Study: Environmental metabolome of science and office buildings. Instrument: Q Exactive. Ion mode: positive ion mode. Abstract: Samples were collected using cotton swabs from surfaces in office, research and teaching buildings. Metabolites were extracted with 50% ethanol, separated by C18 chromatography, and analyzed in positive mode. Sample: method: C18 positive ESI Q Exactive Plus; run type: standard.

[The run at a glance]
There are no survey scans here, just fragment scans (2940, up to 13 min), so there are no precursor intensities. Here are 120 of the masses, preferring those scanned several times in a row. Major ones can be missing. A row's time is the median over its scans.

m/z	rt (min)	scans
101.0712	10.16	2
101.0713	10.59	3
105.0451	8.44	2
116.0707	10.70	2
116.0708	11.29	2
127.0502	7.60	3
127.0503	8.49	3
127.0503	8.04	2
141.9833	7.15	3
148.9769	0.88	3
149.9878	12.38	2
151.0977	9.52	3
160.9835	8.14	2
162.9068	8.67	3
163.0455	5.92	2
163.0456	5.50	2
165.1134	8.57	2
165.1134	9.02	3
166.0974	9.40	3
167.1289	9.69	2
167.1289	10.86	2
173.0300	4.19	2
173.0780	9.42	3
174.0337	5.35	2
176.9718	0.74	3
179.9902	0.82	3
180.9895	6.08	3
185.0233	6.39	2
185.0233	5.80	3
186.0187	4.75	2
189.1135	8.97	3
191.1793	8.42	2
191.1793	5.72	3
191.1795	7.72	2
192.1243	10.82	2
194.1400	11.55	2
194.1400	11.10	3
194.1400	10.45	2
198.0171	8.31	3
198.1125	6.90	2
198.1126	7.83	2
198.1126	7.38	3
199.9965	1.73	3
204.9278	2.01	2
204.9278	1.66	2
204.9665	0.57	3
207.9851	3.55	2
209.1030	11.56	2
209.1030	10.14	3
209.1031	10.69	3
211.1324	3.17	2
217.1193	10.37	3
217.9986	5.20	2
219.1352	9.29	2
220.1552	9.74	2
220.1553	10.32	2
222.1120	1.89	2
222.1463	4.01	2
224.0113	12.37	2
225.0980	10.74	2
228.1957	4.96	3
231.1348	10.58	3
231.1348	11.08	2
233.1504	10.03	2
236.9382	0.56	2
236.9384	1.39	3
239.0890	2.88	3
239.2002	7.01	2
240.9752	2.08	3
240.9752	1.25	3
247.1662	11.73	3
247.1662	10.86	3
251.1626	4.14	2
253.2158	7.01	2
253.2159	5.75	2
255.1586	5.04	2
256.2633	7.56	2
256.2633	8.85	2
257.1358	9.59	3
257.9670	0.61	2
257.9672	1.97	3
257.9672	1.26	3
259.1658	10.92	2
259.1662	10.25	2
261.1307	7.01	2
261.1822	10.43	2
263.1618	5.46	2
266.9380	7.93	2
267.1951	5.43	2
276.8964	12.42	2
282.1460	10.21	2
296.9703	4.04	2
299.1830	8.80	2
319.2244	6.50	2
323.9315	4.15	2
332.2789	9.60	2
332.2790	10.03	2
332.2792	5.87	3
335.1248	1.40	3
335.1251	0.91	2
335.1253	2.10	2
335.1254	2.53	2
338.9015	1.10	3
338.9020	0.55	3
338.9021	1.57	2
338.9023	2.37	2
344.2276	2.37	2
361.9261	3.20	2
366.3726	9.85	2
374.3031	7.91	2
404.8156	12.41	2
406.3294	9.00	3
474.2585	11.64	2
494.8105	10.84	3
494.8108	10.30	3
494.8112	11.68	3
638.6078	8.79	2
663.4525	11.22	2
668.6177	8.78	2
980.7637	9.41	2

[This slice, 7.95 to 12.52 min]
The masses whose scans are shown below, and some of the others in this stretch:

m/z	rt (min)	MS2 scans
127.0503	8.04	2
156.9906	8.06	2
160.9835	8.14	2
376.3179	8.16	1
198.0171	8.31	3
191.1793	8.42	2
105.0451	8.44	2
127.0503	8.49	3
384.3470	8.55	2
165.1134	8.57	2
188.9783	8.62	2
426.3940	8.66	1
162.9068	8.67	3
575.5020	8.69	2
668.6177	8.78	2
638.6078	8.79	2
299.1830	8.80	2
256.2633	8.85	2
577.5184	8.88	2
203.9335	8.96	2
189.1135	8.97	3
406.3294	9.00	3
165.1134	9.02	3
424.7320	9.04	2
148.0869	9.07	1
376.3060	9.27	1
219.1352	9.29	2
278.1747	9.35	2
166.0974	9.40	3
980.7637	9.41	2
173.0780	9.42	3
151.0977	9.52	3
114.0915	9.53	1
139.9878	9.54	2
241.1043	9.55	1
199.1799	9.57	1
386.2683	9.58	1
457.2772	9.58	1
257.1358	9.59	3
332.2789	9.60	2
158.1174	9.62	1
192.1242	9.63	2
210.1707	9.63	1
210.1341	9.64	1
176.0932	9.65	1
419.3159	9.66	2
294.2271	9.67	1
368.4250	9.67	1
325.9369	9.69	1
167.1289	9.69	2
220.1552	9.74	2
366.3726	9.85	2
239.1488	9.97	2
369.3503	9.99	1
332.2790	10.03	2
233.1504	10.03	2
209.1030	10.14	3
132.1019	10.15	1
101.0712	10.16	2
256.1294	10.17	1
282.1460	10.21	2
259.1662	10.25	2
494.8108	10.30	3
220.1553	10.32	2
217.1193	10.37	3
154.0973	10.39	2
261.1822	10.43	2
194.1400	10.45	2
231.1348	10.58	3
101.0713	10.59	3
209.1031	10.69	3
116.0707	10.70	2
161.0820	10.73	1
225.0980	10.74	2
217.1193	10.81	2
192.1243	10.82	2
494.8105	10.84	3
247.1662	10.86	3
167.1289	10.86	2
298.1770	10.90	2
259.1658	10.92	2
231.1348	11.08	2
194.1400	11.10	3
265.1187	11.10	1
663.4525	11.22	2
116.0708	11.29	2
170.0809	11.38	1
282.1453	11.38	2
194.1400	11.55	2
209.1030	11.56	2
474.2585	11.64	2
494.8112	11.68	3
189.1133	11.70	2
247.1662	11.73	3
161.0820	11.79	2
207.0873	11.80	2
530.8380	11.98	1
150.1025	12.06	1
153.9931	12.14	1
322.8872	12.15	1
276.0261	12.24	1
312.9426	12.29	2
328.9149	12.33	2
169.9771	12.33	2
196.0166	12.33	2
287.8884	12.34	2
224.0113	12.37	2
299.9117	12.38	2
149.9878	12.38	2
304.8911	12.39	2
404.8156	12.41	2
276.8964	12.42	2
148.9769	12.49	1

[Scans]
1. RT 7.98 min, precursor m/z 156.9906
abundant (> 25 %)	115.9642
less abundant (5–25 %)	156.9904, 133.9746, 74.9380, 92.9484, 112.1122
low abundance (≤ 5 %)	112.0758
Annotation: Likely inorganic or metal-containing ion.

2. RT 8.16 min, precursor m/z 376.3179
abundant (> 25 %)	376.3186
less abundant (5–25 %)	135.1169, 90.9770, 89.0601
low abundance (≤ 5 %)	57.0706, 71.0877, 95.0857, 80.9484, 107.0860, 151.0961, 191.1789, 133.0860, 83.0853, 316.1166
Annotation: Composition C22H43NNaO2+; not identified further. Another ion of the same compound would help confirm this.
Peak formulas, by exact mass:
  376.3186 = precursor
  191.1789 = C14H23+
  135.1169 = C10H15+
  107.0860 = C8H11+
  95.0857 = C7H11+
  83.0853 = C6H11+
  57.0706 = C4H9+

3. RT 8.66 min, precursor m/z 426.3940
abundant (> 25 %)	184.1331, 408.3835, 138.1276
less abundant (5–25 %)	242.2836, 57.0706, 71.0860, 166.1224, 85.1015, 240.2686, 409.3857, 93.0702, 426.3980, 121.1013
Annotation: Ion C26H52NO3+, likely [M+H]+ of C26H51NO3; structure open. Class: Fatty Acyls.
Ranked candidates for C26H51NO3 [M+H]+:
  0.20 CCCCCCCCCCCCCCCCNC(=O)CCCCCCCCC(=O)O (in silico)
  0.80 other
Peak formulas, by exact mass:
  426.3980 = precursor
  408.3835 = C26H50NO2+ (loss of H2O)
  242.2836 = C16H36N+
  240.2686 = C16H34N+
  184.1331 = C10H18NO2+
  166.1224 = C10H16NO+
  138.1276 = C9H16N+
  121.1013 = C9H13+
  93.0702 = C7H9+
  85.1015 = C6H13+
  71.0860 = C5H11+
  57.0706 = C4H9+

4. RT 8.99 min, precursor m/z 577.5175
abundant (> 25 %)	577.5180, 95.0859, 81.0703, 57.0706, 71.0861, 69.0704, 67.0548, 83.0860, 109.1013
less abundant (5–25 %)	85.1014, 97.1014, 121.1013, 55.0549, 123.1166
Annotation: Composition C37H69O4+; not identified further. Class: Glycerolipids.
Peak formulas, by exact mass:
  577.5180 = precursor
  123.1166 = C9H15+
  121.1013 = C9H13+
  109.1013 = C8H13+
  97.1014 = C7H13+
  95.0859 = C7H11+
  85.1014 = C6H13+
  83.0860 = C6H11+
  81.0703 = C6H9+
  71.0861 = C5H11+
  69.0704 = C5H9+
  67.0548 = C5H7+
  57.0706 = C4H9+
  55.0549 = C4H7+

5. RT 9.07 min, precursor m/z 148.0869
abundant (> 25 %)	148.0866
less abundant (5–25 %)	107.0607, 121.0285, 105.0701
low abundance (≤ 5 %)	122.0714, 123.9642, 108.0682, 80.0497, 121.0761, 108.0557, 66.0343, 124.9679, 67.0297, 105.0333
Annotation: Composition C8H10N3+; not identified further.
Peak formulas, by exact mass:
  148.0866 = precursor
  122.0714 = C6H8N3+ (loss of C2H2)
  121.0761 = C7H9N2+ (loss of HCN)
  108.0682 = C6H8N2+•
  108.0557 = C5H6N3+ (loss of C3H4)
  107.0607 = C6H7N2+ (loss of C2H3N)
  80.0497 = C5H6N+ (loss of C3H4N2)
  67.0297 = C3H3N2+ (loss of C5H7N)
  66.0343 = C4H4N+ (loss of C4H6N2)

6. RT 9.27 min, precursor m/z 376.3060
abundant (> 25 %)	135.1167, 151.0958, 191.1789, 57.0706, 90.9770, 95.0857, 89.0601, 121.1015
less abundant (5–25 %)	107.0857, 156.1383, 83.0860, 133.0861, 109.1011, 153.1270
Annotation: Ion C20H42NO5+, likely [M+NH4]+ of C20H38O5; structure open.
Peak formulas, by exact mass:
  191.1789 = C14H23+
  156.1383 = C9H18NO+
  153.1270 = C10H17O+
  151.0958 = C6H15O4+
  135.1167 = C10H15+
  121.1015 = C9H13+
  109.1011 = C8H13+
  107.0857 = C8H11+
  95.0857 = C7H11+
  83.0860 = C6H11+
  57.0706 = C4H9+

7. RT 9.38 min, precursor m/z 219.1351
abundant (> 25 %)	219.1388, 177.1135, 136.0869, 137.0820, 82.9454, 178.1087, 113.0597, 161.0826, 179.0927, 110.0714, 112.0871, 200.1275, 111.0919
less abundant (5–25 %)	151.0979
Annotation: The ion at 110.0714 would be the monomer if this is a proton-bound dimer. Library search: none. Candidate ion formulas, none certain: C10H15N6+ 0.43. Low-mass fragments fit 136.0869 C7H10N3+, 112.0871 C5H10N3+, 111.0919 C6H11N2+, 110.0714 C5H8N3+. Commonly read as 110.0714 (histidine immonium), though other structures fit.

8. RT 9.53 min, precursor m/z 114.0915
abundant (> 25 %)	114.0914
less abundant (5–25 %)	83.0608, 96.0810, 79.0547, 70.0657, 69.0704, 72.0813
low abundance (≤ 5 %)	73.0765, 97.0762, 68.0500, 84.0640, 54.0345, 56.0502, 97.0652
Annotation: Ion C6H12NO+, likely [M+H]+ of C6H11NO; structure open.
Ranked candidates for C6H11NO [M+H]+:
  0.41 Caprolactam, OC1=NCCCCC1
  0.04 3-iminohexan-2-one, CCCC(=N)C(C)=O
  0.55 other
Peak formulas, by exact mass:
  114.0914 = precursor
  97.0652 = C6H9O+ (loss of NH3)
  96.0810 = C6H10N+ (loss of H2O)
  79.0547 = C6H7+ (loss of H2O + NH3)
  72.0813 = C4H10N+ (loss of C2H2O)
  70.0657 = C4H8N+ (loss of C2H4O)
  69.0704 = C5H9+ (loss of CH3NO)
  68.0500 = C4H6N+ (loss of C2H6O)
  56.0502 = C3H6N+ (loss of C3H6O)
  54.0345 = C3H4N+ (loss of C3H8O)

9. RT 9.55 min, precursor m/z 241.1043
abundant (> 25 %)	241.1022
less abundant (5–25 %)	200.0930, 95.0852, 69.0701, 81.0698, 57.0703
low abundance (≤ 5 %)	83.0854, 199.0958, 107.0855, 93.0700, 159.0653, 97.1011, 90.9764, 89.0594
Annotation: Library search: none. Formula: undetermined. Low-mass fragments fit 97.1011 C7H13+, 95.0852 C7H11+, 89.0594 C4H9O2+, 83.0854 C6H11+, 81.0698 C6H9+, 69.0701 C5H9+, 57.0703 C4H9+. Commonly read as 89.0594 (polyethylene glycol unit), though other structures fit.

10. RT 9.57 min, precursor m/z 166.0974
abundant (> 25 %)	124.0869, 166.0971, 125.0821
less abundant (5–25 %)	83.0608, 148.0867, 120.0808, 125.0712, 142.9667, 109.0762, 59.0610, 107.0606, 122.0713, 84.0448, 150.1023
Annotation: Ion C8H12N3O+, likely [M+H]+ of C8H11N3O; structure open.
Ranked candidates for C8H11N3O [M+H]+:
  0.09 N-(2,5-dimethylpyrimidin-4-yl)acetamide, CC(=O)Nc1nc(C)ncc1C (in silico)
  0.04 CC(=O)Nc1cnc(C)nc1C (in silico)
  0.04 CC(=O)Nc1nc(C)cnc1C (in silico)
  0.83 other
Peak formulas, by exact mass:
  166.0971 = precursor
  148.0867 = C8H10N3+ (loss of H2O)
  125.0712 = C6H9N2O+ (loss of C2H3N)
  124.0869 = C6H10N3+ (loss of C2H2O)
  122.0713 = C6H8N3+ (loss of C2H4O)
  109.0762 = C6H9N2+ (loss of C2H3NO)
  107.0606 = C6H7N2+ (loss of C2H5NO)
  84.0448 = C4H6NO+ (loss of C4H6N2)
  83.0608 = C4H7N2+ (loss of C4H5NO)
  59.0610 = C2H7N2+

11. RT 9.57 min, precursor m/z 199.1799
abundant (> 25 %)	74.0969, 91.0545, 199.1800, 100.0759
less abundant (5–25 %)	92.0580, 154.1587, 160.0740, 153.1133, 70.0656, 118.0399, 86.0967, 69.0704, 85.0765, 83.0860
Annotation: Ion C11H23N2O+, likely [M+H]+ of C11H22N2O; structure open. This scan alone may not settle the call.
Ranked candidates for C11H22N2O [M+H]+:
  0.24 3-cyclohexyl-1,1-diethylurea, CCN(CC)C(=O)NC1CCCCC1
  0.76 other
Peak formulas, by exact mass:
  199.1800 = precursor
  154.1587 = C10H20N+ (loss of CH3NO)
  100.0759 = C5H10NO+ (loss of C6H13N)
  91.0545 = C7H7+
  86.0967 = C5H12N+
  85.0765 = C4H9N2+
  83.0860 = C6H11+
  74.0969 = C4H12N+
  70.0656 = C4H8N+
  69.0704 = C5H9+

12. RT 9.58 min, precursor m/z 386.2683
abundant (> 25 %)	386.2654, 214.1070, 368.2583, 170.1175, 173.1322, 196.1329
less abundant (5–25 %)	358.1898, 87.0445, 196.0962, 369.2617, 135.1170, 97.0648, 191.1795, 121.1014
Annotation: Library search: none. Formula: undetermined. Neutral losses: H2O to 368.2583. Low-mass fragments fit 173.1322 C13H17+, 135.1170 C10H15+, 121.1014 C9H13+, 87.0445 C4H7O2+.

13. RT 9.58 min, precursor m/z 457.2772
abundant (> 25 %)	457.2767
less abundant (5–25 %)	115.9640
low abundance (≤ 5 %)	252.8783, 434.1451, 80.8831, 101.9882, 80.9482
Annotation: Best ion formula, uncertain: C28H41O3S+. This scan alone may not settle the call.

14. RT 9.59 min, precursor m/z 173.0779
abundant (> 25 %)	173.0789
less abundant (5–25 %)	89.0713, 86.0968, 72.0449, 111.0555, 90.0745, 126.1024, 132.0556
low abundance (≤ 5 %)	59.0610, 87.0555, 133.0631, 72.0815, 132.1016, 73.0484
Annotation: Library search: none. Formula: undetermined. Low-mass fragments fit 111.0555 C5H7N2O+.

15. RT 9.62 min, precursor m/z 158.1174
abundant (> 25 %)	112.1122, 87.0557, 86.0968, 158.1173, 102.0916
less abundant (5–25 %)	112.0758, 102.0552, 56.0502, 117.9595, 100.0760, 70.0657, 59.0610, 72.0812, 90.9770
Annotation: Ion C8H16NO2+, likely [M+H]+ of C8H15NO2; structure open.
Ranked candidates for C8H15NO2 [M+H]+:
  0.12 2-(ethenylamino)-4-methylpentanoic acid, C=CNC(CC(C)C)C(=O)O
  0.04 2-methyl-4-(2-methylpropyl)-1,3-oxazolidin-5-one, CC(C)CC1NC(C)OC1=O
  0.84 other
Peak formulas, by exact mass:
  158.1173 = precursor
  112.1122 = C7H14N+ (loss of CH2O2)
  112.0758 = C6H10NO+ (loss of C2H6O)
  102.0916 = C5H12NO+ (loss of C3H4O)
  102.0552 = C4H8NO2+ (loss of C4H8)
  100.0760 = C5H10NO+ (loss of C3H6O)
  86.0968 = C5H12N+ (loss of C3H4O2)
  72.0812 = C4H10N+ (loss of C4H6O2)
  70.0657 = C4H8N+ (loss of C4H8O2)
  56.0502 = C3H6N+

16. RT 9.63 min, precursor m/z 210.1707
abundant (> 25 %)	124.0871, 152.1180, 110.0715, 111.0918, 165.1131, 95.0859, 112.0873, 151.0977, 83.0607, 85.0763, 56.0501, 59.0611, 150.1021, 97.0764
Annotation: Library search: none. Candidate ion formulas, none certain: C10H20N5+ 0.89. Top candidate: [M+H]+ of C10H19N5. Under C10H20N5+: fragment formulas: 165.1131 C8H13N4+, 152.1180 C8H14N3+, 151.0977 C7H11N4+, 150.1021 C8H12N3+, 124.0871 C6H10N3+, 112.0873 C5H10N3+, 111.0918 C6H11N2+, 110.0715 C5H8N3+, 97.0764 C5H9N2+, 95.0859 C7H11+, 85.0763 C4H9N2+, 83.0607 C4H7N2+, 59.0611 C2H7N2+, 56.0501 C3H6N+. Neutral losses: C2H7N to 165.1131, C3H9N to 151.0977.

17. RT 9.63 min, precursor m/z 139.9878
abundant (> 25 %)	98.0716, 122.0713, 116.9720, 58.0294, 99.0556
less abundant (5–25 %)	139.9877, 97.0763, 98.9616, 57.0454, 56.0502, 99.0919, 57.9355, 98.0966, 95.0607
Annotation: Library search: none. Formula: undetermined.

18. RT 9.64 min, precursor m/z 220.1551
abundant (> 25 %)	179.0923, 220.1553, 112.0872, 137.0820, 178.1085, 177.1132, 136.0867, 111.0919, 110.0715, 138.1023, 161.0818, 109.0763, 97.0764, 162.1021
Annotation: Best ion formula, uncertain: C11H18N5+.
Peak formulas, by exact mass:
  220.1553 = precursor
  178.1085 = C8H12N5+ (loss of C3H6)
  162.1021 = C9H12N3+ (loss of C2H6N2)
  161.0818 = C8H9N4+ (loss of C3H9N)
  138.1023 = C7H12N3+ (loss of C4H6N2)
  137.0820 = C6H9N4+ (loss of C5H9N)
  136.0867 = C7H10N3+ (loss of C4H8N2)
  112.0872 = C5H10N3+
  111.0919 = C6H11N2+
  110.0715 = C5H8N3+
  109.0763 = C6H9N2+
  97.0764 = C5H9N2+

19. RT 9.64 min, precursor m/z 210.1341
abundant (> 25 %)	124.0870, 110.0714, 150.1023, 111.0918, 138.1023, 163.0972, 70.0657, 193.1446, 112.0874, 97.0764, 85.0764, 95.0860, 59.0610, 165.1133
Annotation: Best ion formula, uncertain: C9H16N5O+. Another ion of the same compound would help confirm this.
Peak formulas, by exact mass:
  165.1133 = C8H13N4+ (loss of CH3NO)
  163.0972 = C8H11N4+ (loss of CH5NO)
  150.1023 = C8H12N3+ (loss of CH4N2O)
  138.1023 = C7H12N3+ (loss of C2H4N2O)
  124.0870 = C6H10N3+ (loss of C3H6N2O)
  112.0874 = C5H10N3+ (loss of C4H6N2O)
  111.0918 = C6H11N2+ (loss of C3H5N3O)
  110.0714 = C5H8N3+
  97.0764 = C5H9N2+
  85.0764 = C4H9N2+
  70.0657 = C4H8N+
  59.0610 = C2H7N2+

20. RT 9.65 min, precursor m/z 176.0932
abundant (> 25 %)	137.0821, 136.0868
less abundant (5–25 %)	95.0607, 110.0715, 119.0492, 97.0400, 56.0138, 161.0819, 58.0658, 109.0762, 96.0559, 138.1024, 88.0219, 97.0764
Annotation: Composition C8H10N5+; not identified further.
Peak formulas, by exact mass:
  137.0821 = C6H9N4+ (loss of C2HN)
  136.0868 = C7H10N3+ (loss of CN2)
  110.0715 = C5H8N3+ (loss of C3H2N2)
  109.0762 = C6H9N2+ (loss of C2HN3)
  96.0559 = C4H6N3+ (loss of C4H4N2)
  95.0607 = C5H7N2+ (loss of C3H3N3)

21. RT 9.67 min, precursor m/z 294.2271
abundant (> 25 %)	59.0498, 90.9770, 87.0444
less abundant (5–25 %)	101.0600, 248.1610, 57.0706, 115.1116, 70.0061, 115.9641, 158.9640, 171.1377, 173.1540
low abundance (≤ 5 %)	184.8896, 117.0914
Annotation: Best ion formula, uncertain: C14H32NO5+.
Peak formulas, by exact mass:
  173.1540 = C10H21O2+
  117.0914 = C6H13O2+
  115.1116 = C7H15O+
  101.0600 = C5H9O2+
  87.0444 = C4H7O2+
  59.0498 = C3H7O+
  57.0706 = C4H9+

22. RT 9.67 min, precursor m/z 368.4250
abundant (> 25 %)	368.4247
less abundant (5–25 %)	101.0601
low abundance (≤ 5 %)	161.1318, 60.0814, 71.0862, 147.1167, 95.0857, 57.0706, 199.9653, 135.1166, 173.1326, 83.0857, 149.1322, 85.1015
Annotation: Best ion formula, uncertain: C25H54N+.

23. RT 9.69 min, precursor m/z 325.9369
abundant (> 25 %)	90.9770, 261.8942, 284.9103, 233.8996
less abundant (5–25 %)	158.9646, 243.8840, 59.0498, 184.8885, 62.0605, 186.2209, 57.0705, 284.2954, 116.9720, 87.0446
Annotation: Likely inorganic or metal-containing ion.

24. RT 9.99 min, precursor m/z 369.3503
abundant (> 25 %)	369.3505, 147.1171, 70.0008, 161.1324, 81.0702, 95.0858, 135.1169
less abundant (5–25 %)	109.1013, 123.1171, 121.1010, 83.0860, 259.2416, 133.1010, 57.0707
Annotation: Tentatively 5-beta-cholestan-3-beta,6-beta-diol, CC(C)CCCC(C)C1CCC2C3CC(O)C4CC(O)CCC4(C)C3CCC12C or a related isomer (C27H48O2, [M+H-2H2O]+). Class: Steroids and steroid derivatives.
Peak formulas, by exact mass:
  369.3505 = precursor
  259.2416 = C19H31+
  161.1324 = C12H17+
  147.1171 = C11H15+
  135.1169 = C10H15+
  133.1010 = C10H13+
  123.1171 = C9H15+
  121.1010 = C9H13+
  109.1013 = C8H13+
  95.0858 = C7H11+
  83.0860 = C6H11+
  81.0702 = C6H9+
  57.0707 = C4H9+

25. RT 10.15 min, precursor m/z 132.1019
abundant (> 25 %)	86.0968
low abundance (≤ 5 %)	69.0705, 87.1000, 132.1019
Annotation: Tentatively Leucine, CC(C)CC(N)C(=O)O or a related isomer (C6H13NO2, [M+H]+). Class: Carboxylic acids and derivatives.
Peak formulas, by exact mass:
  132.1019 = precursor
  86.0968 = C5H12N+ (loss of CH2O2)
  69.0705 = C5H9+ (loss of CH5NO2)

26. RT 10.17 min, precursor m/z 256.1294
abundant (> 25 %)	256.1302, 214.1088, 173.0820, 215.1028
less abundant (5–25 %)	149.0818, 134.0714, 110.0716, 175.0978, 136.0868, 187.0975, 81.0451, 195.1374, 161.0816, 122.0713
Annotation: C11H18N3O4+ fits the precursor's mass; [M+H]+ of C11H17N3O4. Structure not assigned.
Peak formulas, by exact mass:
  256.1302 = precursor
  215.1028 = C9H15N2O4+ (loss of C2H3N)
  214.1088 = C10H16NO4+ (loss of CH2N2)
  195.1374 = C10H17N3O+•
  187.0975 = C9H15O4+ (loss of C2H3N3)
  173.0820 = C8H13O4+ (loss of C3H5N3)
  161.0816 = C7H13O4+ (loss of C4H5N3)
  149.0818 = C6H13O4+
  136.0868 = C7H10N3+
  134.0714 = C7H8N3+
  122.0713 = C6H8N3+
  110.0716 = C5H8N3+
  81.0451 = C4H5N2+

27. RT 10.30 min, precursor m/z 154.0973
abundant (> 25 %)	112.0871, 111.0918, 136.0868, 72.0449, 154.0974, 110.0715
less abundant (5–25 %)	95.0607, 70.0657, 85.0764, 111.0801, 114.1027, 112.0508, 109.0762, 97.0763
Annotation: Ion C7H12N3O+, likely [M+H]+ of C7H11N3O; structure open.
Ranked candidates for C7H11N3O [M+H]+:
  0.31 N-Acetylhistamine, CC(=O)NCCc1c[nH]cn1
  0.69 other
Peak formulas, by exact mass:
  154.0974 = precursor
  136.0868 = C7H10N3+ (loss of H2O)
  112.0871 = C5H10N3+ (loss of C2H2O)
  112.0508 = C4H6N3O+ (loss of C3H6)
  111.0918 = C6H11N2+ (loss of HNCO)
  110.0715 = C5H8N3+ (loss of C2H4O)
  109.0762 = C6H9N2+ (loss of CH3NO)
  97.0763 = C5H9N2+ (loss of C2H3NO)
  95.0607 = C5H7N2+ (loss of C2H5NO)
  85.0764 = C4H9N2+ (loss of C3H3NO)
  72.0449 = C3H6NO+ (loss of C4H6N2)
  70.0657 = C4H8N+ (loss of C3H4N2O)

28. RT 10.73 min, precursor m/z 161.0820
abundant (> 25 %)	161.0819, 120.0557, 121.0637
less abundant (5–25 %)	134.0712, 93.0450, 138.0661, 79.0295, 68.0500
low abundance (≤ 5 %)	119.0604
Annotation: Composition C8H9N4+; not identified further.
Peak formulas, by exact mass:
  161.0819 = precursor
  134.0712 = C7H8N3+ (loss of HCN)
  121.0637 = C6H7N3+•
  120.0557 = C6H6N3+ (loss of C2H3N)
  119.0604 = C7H7N2+ (loss of CH2N2)
  93.0450 = C5H5N2+ (loss of C3H4N2)
  79.0295 = C4H3N2+ (loss of C4H6N2)
  68.0500 = C4H6N+ (loss of C4H3N3)

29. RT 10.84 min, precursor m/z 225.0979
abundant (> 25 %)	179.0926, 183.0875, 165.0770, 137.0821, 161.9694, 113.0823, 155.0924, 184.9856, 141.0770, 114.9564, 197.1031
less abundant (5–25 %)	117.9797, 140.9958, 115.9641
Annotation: Ion C9H13N4O3+, likely [M+H]+ of C9H12N4O3; structure open.
Peak formulas, by exact mass:
  197.1031 = C8H13N4O2+ (loss of CO)
  183.0875 = C7H11N4O2+ (loss of C2H2O)
  179.0926 = C8H11N4O+ (loss of CH2O2)
  165.0770 = C7H9N4O+ (loss of C2H4O2)
  155.0924 = C6H11N4O+ (loss of C3H2O2)
  141.0770 = C5H9N4O+ (loss of C4H4O2)
  137.0821 = C6H9N4+ (loss of C3H4O3)
  113.0823 = C4H9N4+

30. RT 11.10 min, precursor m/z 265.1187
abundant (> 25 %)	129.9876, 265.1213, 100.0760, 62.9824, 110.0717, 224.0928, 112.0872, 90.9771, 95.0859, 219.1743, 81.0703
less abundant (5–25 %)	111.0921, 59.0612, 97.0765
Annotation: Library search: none. Formula: undetermined. Low-mass fragments fit 111.0921 C6H11N2+, 100.0760 C5H10NO+, 97.0765 C5H9N2+, 95.0859 C7H11+, 81.0703 C6H9+, 59.0612 C2H7N2+.

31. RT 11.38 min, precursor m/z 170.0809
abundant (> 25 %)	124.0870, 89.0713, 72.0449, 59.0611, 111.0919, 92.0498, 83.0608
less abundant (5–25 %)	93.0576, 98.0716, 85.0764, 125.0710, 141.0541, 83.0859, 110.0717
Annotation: Best ion formula, uncertain: C8H12NO3+.

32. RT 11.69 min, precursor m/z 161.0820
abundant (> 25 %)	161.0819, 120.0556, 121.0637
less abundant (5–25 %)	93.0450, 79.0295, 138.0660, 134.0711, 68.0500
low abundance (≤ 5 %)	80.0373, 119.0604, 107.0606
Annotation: Composition C8H9N4+; not identified further.
Peak formulas, by exact mass:
  161.0819 = precursor
  134.0711 = C7H8N3+ (loss of HCN)
  121.0637 = C6H7N3+•
  120.0556 = C6H6N3+ (loss of C2H3N)
  119.0604 = C7H7N2+ (loss of CH2N2)
  107.0606 = C6H7N2+ (loss of C2H2N2)
  93.0450 = C5H5N2+ (loss of C3H4N2)
  79.0295 = C4H3N2+ (loss of C4H6N2)
  68.0500 = C4H6N+ (loss of C4H3N3)

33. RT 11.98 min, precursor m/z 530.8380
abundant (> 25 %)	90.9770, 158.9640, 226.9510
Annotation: Probably not a sample metabolite as such: salt cluster ion, C5H9O12Cl2Na7K+.

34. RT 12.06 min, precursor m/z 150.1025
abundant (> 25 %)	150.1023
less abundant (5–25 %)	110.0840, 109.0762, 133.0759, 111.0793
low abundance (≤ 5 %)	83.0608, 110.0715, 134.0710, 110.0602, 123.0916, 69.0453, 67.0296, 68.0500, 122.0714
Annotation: Composition C8H12N3+; not identified further.
Peak formulas, by exact mass:
  150.1023 = precursor
  134.0710 = C7H8N3+ (loss of CH4)
  133.0759 = C8H9N2+ (loss of NH3)
  123.0916 = C7H11N2+ (loss of HCN)
  122.0714 = C6H8N3+ (loss of C2H4)
  110.0715 = C5H8N3+ (loss of C3H4)
  109.0762 = C6H9N2+ (loss of C2H3N)
  83.0608 = C4H7N2+ (loss of C4H5N)
  69.0453 = C3H5N2+ (loss of C5H7N)
  68.0500 = C4H6N+ (loss of C4H6N2)
  67.0296 = C3H3N2+ (loss of C5H9N)

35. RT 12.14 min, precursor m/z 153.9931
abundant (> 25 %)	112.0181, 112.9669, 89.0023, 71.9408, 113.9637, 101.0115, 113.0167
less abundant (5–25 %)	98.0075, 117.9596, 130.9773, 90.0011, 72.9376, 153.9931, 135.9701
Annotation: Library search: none. Formula: undetermined.

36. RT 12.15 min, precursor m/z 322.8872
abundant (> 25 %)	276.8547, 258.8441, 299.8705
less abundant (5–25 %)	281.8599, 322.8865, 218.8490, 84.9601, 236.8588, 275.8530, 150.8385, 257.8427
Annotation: Likely inorganic or metal-containing ion.

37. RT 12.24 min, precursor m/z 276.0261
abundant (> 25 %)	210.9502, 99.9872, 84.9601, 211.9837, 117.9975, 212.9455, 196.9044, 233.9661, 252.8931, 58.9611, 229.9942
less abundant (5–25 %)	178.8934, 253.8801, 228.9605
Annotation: Likely inorganic or metal-containing ion.

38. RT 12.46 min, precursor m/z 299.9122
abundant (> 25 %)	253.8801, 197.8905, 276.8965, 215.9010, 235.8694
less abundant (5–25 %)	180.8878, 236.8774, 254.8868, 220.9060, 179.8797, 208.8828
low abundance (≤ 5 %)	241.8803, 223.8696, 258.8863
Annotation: Likely inorganic or metal-containing ion.

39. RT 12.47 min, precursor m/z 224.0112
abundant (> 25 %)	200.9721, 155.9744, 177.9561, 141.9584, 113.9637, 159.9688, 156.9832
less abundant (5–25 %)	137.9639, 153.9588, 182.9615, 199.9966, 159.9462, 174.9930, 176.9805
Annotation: Likely inorganic or metal-containing ion.

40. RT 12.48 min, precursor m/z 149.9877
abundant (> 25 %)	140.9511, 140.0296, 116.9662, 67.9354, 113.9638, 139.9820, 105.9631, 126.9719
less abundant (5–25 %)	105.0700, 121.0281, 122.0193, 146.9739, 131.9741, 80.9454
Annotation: Likely inorganic or metal-containing ion.

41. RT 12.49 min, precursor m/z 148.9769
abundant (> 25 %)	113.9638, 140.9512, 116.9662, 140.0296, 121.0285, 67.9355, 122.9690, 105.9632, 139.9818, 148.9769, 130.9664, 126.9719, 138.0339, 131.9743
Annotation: Likely inorganic or metal-containing ion.

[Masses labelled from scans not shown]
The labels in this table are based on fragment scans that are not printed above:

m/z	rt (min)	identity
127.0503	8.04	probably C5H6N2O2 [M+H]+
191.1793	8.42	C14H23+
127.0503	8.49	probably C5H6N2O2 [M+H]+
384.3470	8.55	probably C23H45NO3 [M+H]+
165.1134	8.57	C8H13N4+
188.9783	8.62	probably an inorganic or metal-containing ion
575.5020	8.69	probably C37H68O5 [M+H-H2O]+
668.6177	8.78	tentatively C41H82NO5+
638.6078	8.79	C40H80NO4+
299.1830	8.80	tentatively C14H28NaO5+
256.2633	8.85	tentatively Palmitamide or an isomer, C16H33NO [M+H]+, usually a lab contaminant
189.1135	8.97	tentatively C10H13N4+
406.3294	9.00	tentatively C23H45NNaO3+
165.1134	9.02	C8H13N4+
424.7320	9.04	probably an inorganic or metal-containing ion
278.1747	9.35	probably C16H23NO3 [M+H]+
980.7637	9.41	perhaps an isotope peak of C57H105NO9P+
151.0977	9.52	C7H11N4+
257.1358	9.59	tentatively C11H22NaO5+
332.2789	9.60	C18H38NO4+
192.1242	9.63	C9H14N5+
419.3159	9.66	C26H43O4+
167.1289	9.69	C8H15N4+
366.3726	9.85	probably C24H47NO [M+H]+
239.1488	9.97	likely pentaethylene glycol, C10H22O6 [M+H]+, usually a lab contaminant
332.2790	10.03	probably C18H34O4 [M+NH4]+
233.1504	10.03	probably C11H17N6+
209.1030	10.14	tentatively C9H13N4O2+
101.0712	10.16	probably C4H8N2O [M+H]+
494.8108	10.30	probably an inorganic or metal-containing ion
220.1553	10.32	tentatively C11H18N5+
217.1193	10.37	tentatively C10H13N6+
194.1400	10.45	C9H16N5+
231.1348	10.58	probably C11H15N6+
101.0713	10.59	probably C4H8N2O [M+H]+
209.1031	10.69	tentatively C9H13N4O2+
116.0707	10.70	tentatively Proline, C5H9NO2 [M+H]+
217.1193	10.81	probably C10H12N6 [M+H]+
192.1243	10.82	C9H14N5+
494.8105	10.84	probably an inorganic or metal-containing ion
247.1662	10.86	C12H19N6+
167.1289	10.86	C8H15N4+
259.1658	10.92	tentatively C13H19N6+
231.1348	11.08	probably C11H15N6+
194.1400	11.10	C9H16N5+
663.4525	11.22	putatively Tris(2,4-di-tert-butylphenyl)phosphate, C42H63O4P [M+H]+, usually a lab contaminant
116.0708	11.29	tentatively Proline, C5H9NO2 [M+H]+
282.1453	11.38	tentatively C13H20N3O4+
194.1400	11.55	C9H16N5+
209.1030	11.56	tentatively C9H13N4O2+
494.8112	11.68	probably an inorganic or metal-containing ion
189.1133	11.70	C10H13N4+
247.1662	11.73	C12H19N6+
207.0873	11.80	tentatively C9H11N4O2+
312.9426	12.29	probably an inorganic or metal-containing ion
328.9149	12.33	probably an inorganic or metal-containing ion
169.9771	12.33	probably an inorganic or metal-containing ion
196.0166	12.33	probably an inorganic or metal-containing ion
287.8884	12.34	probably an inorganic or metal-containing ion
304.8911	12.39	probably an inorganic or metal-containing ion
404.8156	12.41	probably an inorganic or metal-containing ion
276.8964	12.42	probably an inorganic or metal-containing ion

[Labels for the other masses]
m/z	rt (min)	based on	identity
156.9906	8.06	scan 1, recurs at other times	probably an inorganic or metal-containing ion (perhaps background, or a peak's tail)
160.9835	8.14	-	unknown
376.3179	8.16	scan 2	probably C22H43NNaO2+
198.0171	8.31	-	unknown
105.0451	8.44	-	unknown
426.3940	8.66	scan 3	probably C26H51NO3 [M+H]+
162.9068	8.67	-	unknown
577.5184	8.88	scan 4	C37H69O4+
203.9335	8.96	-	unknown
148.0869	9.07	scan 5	C8H10N3+
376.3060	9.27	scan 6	probably C20H38O5 [M+NH4]+
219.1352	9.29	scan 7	unknown
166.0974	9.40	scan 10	probably C8H11N3O [M+H]+
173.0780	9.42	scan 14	unknown
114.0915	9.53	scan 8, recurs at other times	probably C6H11NO [M+H]+ (perhaps background, or a peak's tail)
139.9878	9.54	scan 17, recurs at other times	unknown (perhaps background, or a peak's tail)
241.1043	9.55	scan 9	unknown
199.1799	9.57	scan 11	probably C11H22N2O [M+H]+
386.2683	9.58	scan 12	unknown
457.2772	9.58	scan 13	tentatively C28H41O3S+
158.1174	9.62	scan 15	probably C8H15NO2 [M+H]+
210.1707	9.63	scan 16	unknown
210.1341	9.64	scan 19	tentatively C9H16N5O+
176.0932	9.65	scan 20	C8H10N5+
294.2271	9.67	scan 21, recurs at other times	tentatively C14H32NO5+ (perhaps background, or a peak's tail)
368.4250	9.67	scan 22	tentatively C25H54N+
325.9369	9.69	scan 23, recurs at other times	probably an inorganic or metal-containing ion (perhaps background, or a peak's tail)
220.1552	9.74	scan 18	tentatively C11H18N5+
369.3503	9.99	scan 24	tentatively 5-beta-cholestan-3-beta,6-beta-diol or an isomer, C27H48O2 [M+H-2H2O]+
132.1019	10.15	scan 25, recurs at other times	tentatively Leucine or an isomer, C6H13NO2 [M+H]+ (perhaps background, or a peak's tail)
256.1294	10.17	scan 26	probably C11H17N3O4 [M+H]+
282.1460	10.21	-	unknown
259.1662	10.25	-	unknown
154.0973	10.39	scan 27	probably C7H11N3O [M+H]+
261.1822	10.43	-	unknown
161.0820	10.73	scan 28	C8H9N4+
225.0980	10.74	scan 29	probably C9H12N4O3 [M+H]+
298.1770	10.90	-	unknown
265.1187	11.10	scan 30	unknown
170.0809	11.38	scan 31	tentatively C8H12NO3+
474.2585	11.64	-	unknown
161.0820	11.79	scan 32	C8H9N4+
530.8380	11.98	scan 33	probably a salt cluster ion
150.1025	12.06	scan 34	C8H12N3+
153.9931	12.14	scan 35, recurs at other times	unknown (perhaps background, or a peak's tail)
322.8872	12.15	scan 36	probably an inorganic or metal-containing ion
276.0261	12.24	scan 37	probably an inorganic or metal-containing ion
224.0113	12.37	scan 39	probably an inorganic or metal-containing ion
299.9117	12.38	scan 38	probably an inorganic or metal-containing ion
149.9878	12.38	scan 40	probably an inorganic or metal-containing ion
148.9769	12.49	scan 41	probably an inorganic or metal-containing ion